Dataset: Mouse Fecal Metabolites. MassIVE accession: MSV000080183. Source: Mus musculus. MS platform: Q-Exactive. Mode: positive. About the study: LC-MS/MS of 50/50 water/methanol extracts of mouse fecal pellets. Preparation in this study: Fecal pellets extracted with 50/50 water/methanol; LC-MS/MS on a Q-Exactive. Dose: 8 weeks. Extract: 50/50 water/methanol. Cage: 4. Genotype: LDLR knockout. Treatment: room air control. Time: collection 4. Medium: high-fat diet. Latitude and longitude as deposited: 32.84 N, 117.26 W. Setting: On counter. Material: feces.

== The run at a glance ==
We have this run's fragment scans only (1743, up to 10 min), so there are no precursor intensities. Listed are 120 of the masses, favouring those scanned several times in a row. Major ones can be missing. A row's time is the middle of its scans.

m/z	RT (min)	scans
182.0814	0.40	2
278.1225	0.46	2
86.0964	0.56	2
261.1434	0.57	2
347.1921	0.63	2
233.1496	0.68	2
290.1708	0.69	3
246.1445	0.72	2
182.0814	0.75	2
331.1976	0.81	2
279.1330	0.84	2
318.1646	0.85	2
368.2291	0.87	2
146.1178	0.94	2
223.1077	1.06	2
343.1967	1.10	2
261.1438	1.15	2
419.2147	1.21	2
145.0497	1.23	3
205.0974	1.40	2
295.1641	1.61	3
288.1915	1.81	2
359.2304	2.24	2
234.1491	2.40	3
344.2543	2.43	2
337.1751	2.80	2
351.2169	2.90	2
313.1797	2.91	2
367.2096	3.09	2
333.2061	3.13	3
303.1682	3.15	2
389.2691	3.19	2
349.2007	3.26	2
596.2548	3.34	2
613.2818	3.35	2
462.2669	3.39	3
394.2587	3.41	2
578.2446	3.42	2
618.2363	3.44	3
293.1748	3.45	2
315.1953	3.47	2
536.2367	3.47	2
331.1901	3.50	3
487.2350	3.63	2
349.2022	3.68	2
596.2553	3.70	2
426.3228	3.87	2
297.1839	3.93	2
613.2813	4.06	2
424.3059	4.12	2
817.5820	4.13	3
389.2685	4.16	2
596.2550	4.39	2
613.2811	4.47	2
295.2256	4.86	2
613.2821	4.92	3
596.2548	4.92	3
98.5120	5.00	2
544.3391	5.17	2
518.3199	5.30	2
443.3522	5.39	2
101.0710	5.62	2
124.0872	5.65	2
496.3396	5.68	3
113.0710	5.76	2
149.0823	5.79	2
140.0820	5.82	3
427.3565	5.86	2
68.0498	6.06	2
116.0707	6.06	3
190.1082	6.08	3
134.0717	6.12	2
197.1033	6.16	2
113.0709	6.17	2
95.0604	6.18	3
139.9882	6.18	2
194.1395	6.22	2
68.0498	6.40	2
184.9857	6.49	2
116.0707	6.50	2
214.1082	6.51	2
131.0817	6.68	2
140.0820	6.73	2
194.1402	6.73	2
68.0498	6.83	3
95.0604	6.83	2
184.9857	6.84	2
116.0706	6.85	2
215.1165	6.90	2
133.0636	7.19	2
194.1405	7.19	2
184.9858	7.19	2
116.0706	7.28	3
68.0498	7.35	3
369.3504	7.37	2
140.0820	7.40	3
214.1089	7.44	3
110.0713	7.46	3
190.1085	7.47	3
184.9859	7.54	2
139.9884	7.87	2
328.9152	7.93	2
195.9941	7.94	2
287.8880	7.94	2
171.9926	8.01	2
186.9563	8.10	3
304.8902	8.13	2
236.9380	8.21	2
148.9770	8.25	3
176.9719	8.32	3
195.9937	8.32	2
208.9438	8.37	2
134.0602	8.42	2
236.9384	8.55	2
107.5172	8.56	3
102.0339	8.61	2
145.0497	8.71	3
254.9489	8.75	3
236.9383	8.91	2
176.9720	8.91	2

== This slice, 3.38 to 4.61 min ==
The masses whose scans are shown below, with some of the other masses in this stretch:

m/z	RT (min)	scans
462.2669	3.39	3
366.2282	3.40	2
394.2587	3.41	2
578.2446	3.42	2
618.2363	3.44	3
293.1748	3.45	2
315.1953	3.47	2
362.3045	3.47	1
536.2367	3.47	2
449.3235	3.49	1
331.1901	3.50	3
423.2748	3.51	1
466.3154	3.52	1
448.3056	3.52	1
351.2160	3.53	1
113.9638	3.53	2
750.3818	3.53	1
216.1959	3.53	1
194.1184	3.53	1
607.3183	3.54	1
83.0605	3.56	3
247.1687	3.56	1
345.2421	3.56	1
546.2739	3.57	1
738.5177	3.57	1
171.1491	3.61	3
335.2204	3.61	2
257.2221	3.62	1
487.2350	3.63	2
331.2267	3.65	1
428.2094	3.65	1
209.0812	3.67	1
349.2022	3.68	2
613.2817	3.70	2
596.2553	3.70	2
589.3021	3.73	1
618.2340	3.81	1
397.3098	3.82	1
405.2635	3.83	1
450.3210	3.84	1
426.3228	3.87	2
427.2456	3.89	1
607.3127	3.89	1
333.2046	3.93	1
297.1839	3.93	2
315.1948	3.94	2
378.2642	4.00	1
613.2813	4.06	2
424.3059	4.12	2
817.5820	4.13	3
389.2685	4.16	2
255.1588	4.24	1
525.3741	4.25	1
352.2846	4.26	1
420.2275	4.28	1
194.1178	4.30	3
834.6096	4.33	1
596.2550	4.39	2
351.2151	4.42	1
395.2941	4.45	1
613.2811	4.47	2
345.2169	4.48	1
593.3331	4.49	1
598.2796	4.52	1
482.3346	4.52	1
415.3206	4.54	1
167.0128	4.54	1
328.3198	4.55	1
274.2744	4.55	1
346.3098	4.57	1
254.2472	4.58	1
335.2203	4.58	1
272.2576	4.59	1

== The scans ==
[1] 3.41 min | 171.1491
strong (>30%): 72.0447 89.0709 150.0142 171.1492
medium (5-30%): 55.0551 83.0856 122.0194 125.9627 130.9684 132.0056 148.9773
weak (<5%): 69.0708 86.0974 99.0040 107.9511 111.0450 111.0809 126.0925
Tentatively 3-Cyclohexyl-1,1-dimethylurea, CN(C)C(=O)NC1CCCCC1 (C9H18N2O, [M+H]+). (p = 0.62).
Structure candidates for C9H18N2O [M+H]+, most likely first:
  0.62 3-Cyclohexyl-1,1-dimethylurea, CN(C)C(=O)NC1CCCCC1
  0.38 other

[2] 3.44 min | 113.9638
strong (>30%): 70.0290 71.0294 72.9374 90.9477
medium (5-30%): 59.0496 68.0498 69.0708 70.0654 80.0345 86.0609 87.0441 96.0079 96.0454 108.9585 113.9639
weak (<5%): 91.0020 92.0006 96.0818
Reads as iron adduct ion (FeC2H4NO+). (p = 0.97)

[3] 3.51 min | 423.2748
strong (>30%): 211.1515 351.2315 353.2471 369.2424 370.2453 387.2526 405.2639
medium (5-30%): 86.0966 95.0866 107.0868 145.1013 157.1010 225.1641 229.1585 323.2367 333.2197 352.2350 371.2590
Precursor loses H2O to 405.2639, 2 H2O to 387.2526, 3 H2O to 369.2424. Low-mass fragments fit 157.1010 C12H13+, 145.1013 C11H13+, 107.0868 C8H11+, 95.0866 C7H11+, 86.0966 C5H12N+. Possible markers: 86.0966 (leucine or isoleucine immonium). Ranked ion formulas (unconfirmed): C25H35N4O2+, score 0.38. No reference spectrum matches.

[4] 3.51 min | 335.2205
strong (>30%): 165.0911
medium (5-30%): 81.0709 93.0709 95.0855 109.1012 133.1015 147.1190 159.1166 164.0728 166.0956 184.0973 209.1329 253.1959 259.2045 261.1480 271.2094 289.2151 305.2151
Precursor loses CH2O2 to 289.2151. Likely formula C20H30O4 ([M+H]+, ion C20H31O4+). (p = 0.84)

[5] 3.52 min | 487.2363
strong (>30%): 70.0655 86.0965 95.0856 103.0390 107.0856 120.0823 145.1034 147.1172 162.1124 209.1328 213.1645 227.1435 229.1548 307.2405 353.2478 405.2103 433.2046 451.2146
Precursor loses 2 H2O to 451.2146, 3 H2O to 433.2046. Low-mass fragments fit 107.0856 C8H11+, 103.0390 C4H7O3+, 95.0856 C7H11+, 86.0965 C5H12N+, 70.0655 C4H8N+. Possible markers: 86.0965 (leucine or isoleucine immonium), 70.0655 (proline immonium). No formula scored well. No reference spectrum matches.

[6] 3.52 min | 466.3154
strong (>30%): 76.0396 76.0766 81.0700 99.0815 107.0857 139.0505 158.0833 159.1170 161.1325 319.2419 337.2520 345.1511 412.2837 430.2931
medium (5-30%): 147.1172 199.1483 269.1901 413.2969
Precursor loses 2 H2O to 430.2931, 3 H2O to 412.2837. Tentatively glycohyocholic acid, CC(CCC(=O)NCC(=O)O)C1CCC2C3C(O)C(O)C4CC(O)CCC4(C)C3CCC12C (C26H43NO6, [M+H]+). (p = 0.66).
Structure candidates for C26H43NO6 [M+H]+, most likely first:
  0.66 glycohyocholic acid, CC(CCC(=O)NCC(=O)O)C1CCC2C3C(O)C(O)C4CC(O)CCC4(C)C3CCC12C
  0.34 other

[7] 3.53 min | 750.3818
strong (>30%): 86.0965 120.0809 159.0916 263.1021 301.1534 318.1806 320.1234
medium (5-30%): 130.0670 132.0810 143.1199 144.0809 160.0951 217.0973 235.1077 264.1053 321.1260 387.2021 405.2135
Likely formula C38H51N7O9 ([M+H]+, ion C38H52N7O9+). (p = 0.96) Class: Polypeptides.

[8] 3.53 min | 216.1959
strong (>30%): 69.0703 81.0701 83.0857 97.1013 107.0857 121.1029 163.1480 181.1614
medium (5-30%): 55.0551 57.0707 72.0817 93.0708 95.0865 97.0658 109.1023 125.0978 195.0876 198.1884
Composition C12H26NO2+; not identified further. (p = 1.00)

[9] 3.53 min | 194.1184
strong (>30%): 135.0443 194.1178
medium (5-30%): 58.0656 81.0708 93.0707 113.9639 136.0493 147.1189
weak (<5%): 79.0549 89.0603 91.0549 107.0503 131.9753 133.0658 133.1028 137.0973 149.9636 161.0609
Precursor loses C3H9N to 135.0443. Likely formula C11H15NO2 ([M+H]+, ion C11H16NO2+). (p = 0.81)

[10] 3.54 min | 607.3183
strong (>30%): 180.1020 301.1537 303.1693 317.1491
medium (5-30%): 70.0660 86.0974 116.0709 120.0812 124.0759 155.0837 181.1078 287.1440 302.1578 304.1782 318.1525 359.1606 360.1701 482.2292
Likely formula C33H42N4O7 ([M+H]+, ion C33H43N4O7+). (p = 0.74)

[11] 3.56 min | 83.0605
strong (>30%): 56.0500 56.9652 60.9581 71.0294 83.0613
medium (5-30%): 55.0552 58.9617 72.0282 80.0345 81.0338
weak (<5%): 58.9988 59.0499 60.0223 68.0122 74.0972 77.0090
Precursor loses HCN to 56.0500. Composition C4H7N2+; not identified further. This scan alone may not settle the call. Much of the strong signal is not assigned to this ion.

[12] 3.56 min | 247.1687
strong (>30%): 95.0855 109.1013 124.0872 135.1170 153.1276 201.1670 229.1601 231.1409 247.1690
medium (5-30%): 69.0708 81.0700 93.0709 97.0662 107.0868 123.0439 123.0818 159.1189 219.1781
Composition C16H23O2+; not identified further. (p = 0.98)

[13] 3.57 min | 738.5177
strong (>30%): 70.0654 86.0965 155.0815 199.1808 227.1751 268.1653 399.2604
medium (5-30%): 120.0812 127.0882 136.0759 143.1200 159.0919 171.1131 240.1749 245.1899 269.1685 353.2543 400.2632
Likely formula C37H67N7O8 ([M+H]+, ion C37H68N7O8+). (p = 0.97) Class: Carboxylic acids and derivatives.

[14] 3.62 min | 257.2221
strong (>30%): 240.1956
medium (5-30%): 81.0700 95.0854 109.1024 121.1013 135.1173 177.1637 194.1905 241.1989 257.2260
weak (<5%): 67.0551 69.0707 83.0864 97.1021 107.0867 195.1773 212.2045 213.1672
Likely formula C14H28N2O2 ([M+H]+, ion C14H29N2O2+). (p = 0.77). Class: Fatty Acyls.
Structure candidates, most likely first:
  0.44 tetradecanediamide, NC(=O)CCCCCCCCCCCCC(N)=O as [M+H]+
  0.07 13-cyanotridecanoic acid, N#CCCCCCCCCCCCCC(=O)O as [M+NH4]+
  0.49 other

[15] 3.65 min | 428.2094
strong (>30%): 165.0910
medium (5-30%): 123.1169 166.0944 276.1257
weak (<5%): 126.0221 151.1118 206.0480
Composition C21H34NO6S+; not identified further. (p = 0.95)

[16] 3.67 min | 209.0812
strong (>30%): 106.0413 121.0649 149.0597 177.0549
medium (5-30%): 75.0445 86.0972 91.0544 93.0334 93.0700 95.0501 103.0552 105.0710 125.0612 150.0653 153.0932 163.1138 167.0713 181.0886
Level 4: C11H13O4+.

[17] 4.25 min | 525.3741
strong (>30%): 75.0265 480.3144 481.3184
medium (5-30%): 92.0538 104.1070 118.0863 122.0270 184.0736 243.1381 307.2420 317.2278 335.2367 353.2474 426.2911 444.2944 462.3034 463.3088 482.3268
Precursor loses C2H7N to 480.3144. Low-mass fragments fit 118.0863 C5H12NO2+, 104.1070 C5H14NO+. Possible markers: 104.1070 (choline). No formula scored well. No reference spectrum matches.

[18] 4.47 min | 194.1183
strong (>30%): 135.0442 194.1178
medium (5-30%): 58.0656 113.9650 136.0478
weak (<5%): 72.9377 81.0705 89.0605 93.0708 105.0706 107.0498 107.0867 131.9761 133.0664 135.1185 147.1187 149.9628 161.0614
Precursor loses C3H9N to 135.0442. Likely formula C11H15NO2 ([M+H]+, ion C11H16NO2+). (p = 0.81).
Structure candidates for C11H15NO2 [M+H]+, most likely first:
  0.33 Butyl 4-aminobenzoate, CCCCOC(=O)c1ccc(N)cc1
  0.04 pentyl pyridine-4-carboxylate, CCCCCOC(=O)c1ccncc1
  0.63 other

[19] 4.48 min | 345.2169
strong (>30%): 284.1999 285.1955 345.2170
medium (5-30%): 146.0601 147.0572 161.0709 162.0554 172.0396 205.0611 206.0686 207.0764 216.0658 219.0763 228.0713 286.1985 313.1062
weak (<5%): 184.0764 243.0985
Precursor loses C2H4O2 to 285.1955. Likely formula C20H28N2O3 ([M+H]+, ion C20H29N2O3+). (p = 0.86)

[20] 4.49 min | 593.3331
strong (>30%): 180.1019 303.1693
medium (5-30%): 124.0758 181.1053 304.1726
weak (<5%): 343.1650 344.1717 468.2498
Tentatively Urobilinogen, CCC1=C(C)C(Cc2[nH]c(Cc3[nH]c(CC4NC(=O)C(C)=C4CC)c(C)c3CCC(=O)O)c(CCC(=O)O)c2C)NC1=O (C33H44N4O6, [M+H]+). (p = 0.65).
Structure candidates for C33H44N4O6 [M+H]+, most likely first:
  0.65 Urobilinogen, CCC1=C(C)C(Cc2[nH]c(Cc3[nH]c(CC4NC(=O)C(C)=C4CC)c(C)c3CCC(=O)O)c(CCC(=O)O)c2C)NC1=O
  0.06 CCC1=C(C)C(Cc2[nH]c(Cc3[nH]c(CC4NC(=O)C(CC)=C4C)c(C)c3CCC(=O)O)c(CCC(=O)O)c2C)NC1=O
  0.29 other

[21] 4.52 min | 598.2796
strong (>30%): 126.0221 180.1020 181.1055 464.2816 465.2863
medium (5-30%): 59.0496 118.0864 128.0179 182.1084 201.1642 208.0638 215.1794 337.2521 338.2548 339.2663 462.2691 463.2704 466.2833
Low-mass fragments fit 118.0864 C5H12NO2+, 59.0496 C3H7O+. No formula scored well. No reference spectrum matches.

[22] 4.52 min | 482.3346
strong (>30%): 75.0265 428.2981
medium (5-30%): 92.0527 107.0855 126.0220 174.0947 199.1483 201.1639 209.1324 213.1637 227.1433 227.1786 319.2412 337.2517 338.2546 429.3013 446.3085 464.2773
Low-mass fragments fit 107.0855 C8H11+. No formula scored well. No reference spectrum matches.

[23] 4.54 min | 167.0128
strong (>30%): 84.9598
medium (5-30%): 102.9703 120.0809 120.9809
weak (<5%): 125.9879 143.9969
Likely inorganic or metal-containing ion. (p = 0.80)

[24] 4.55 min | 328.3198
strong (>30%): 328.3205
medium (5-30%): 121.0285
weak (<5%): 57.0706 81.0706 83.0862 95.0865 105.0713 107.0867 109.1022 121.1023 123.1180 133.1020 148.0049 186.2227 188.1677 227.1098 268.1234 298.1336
Ion formula probably C20H42NO2+.

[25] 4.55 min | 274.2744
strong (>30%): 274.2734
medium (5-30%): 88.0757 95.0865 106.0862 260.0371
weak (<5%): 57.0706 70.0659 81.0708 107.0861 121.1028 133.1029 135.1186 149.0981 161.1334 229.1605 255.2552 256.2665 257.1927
Composition C16H36NO2+; not identified further. This scan alone may not settle the call.

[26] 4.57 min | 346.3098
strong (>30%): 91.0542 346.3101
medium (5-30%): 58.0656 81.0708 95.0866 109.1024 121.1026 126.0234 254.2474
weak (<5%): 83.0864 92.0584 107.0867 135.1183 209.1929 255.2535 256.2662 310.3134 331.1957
[M]+ of C23H40NO; a weak lead is CC(=O)CCCCCCCCCCCC[N+](C)(C)Cc1ccccc1 or something close to it. (p = 0.68) Class: Benzene and substituted derivatives.

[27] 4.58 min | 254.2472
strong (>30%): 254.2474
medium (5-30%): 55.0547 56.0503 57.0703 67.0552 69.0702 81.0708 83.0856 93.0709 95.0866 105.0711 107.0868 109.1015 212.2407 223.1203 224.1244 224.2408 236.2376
Precursor loses H2O to 236.2376. Ion formula probably C16H32NO+. May be an in-source fragment. (p = 0.78)

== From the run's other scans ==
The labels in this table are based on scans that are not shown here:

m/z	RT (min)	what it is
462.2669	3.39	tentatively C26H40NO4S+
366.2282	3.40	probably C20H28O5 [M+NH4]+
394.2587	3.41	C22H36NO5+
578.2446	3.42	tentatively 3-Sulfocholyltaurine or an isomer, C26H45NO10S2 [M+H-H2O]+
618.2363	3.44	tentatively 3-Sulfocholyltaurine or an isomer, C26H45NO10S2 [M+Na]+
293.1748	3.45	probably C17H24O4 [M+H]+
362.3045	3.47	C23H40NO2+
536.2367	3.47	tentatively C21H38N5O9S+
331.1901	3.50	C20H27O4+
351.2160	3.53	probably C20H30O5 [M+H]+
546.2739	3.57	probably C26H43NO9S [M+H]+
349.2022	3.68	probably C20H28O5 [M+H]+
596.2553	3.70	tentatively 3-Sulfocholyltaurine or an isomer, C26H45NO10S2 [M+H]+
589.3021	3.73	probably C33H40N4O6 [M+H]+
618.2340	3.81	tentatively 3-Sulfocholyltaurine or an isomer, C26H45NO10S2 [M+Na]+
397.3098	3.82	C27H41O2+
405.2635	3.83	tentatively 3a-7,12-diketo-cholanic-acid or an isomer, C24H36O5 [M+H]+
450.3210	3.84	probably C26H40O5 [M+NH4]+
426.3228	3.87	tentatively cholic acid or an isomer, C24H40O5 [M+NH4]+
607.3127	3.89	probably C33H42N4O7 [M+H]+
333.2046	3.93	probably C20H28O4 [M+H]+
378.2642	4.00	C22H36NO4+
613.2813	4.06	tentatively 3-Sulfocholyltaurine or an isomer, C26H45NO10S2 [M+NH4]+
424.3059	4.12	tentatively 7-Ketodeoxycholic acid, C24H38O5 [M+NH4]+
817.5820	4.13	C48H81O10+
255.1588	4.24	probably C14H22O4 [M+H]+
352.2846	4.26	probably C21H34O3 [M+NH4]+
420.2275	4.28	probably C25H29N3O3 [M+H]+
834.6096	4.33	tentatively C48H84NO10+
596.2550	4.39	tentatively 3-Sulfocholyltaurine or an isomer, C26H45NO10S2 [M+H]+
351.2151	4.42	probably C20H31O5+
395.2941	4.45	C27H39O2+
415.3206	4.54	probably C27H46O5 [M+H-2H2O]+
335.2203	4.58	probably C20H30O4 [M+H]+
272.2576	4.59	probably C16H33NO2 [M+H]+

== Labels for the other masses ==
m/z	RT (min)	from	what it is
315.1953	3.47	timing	probably [M+H-2H2O]+ of the molecule that gives 351.2160 (C20H30O5)
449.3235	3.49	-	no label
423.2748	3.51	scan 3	no label
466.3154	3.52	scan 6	tentatively glycohyocholic acid, C26H43NO6 [M+H]+
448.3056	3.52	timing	probably [M+H-H2O]+ of the molecule that gives 466.3154 (tentatively glycohyocholic acid)
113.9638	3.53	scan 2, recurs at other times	probably an iron adduct ion (perhaps background, or a peak's tail)
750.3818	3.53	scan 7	probably C38H51N7O9 [M+H]+
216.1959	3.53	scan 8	C12H26NO2+
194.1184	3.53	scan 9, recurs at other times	probably C11H15NO2 [M+H]+ (perhaps background, or a peak's tail)
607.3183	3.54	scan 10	probably C33H42N4O7 [M+H]+
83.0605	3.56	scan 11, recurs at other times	probably C4H7N2+ (the spectrum may be mixed) (perhaps background, or a peak's tail)
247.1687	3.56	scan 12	C16H23O2+
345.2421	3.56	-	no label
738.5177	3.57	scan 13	probably C37H67N7O8 [M+H]+
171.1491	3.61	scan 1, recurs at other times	tentatively 3-Cyclohexyl-1,1-dimethylurea, C9H18N2O [M+H]+ (perhaps background, or a peak's tail)
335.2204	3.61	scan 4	probably C20H30O4 [M+H]+
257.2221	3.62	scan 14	probably C14H28N2O2 [M+H]+
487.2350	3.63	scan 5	no label
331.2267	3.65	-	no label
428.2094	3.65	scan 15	C21H34NO6S+
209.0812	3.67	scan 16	C11H13O4+
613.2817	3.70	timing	probably [M+NH4]+ of the molecule that gives 596.2553 (tentatively 3-Sulfocholyltaurine or an isomer)
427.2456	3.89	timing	probably [M+Na]+ of the molecule that gives 405.2635 (tentatively 3a-7,12-diketo-cholanic-acid or an isomer)
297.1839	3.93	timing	probably [M+H-2H2O]+ of the molecule that gives 333.2046 (C20H28O4)
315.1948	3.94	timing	probably [M+H-H2O]+ of the molecule that gives 333.2046 (C20H28O4)
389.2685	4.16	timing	probably [M+H-H2O]+ of the molecule that gives 424.3059 (tentatively 7-Ketodeoxycholic acid)
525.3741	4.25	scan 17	no label
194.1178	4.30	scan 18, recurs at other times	probably C11H15NO2 [M+H]+ (perhaps background, or a peak's tail)
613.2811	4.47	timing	probably [M+NH4]+ of the molecule that gives 596.2550 (tentatively 3-Sulfocholyltaurine or an isomer)
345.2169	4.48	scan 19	probably C20H28N2O3 [M+H]+
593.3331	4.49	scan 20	tentatively Urobilinogen, C33H44N4O6 [M+H]+
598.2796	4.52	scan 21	no label
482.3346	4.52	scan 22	no label
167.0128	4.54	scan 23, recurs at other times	probably an inorganic or metal-containing ion (perhaps background, or a peak's tail)
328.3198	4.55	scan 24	tentatively C20H42NO2+
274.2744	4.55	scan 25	probably C16H36NO2+
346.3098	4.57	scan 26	tentatively CC(=O)CCCCCCCCCCCC[N+](C)(C)Cc1ccccc1 or an isomer, C23H40NO [M]+, usually a lab contaminant
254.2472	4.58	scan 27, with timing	probably [M+H-H2O]+ of the molecule that gives 272.2576 (C16H33NO2)

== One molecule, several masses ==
- At 3.52 min, 2 masses probably come from one molecule, tentatively glycohyocholic acid (C26H43NO6): 466.3154 [M+H]+ and 448.3056 [M+H-H2O]+.
- At 3.53 min, 2 masses probably come from one molecule, C20H30O5: 351.2160 [M+H]+ and 315.1953 [M+H-2H2O]+.
- At 3.70 min, 2 masses probably come from one molecule, tentatively 3-Sulfocholyltaurine or an isomer (C26H45NO10S2): 596.2553 [M+H]+ and 613.2817 [M+NH4]+.
- At 3.83 min, 2 masses probably come from one molecule, tentatively 3a-7,12-diketo-cholanic-acid or an isomer (C24H36O5): 405.2635 [M+H]+ and 427.2456 [M+Na]+.
- At 3.93 min, 3 masses probably come from one molecule, C20H28O4: 333.2046 [M+H]+, 315.1948 [M+H-H2O]+ and 297.1839 [M+H-2H2O]+.
- At 4.12 min, 2 masses probably come from one molecule, tentatively 7-Ketodeoxycholic acid (C24H38O5): 424.3059 [M+NH4]+ and 389.2685 [M+H-H2O]+.
- At 4.39 min, 2 masses probably come from one molecule, tentatively 3-Sulfocholyltaurine or an isomer (C26H45NO10S2): 596.2550 [M+H]+ and 613.2811 [M+NH4]+.
- At 4.59 min, 2 masses probably come from one molecule, C16H33NO2: 272.2576 [M+H]+ and 254.2472 [M+H-H2O]+.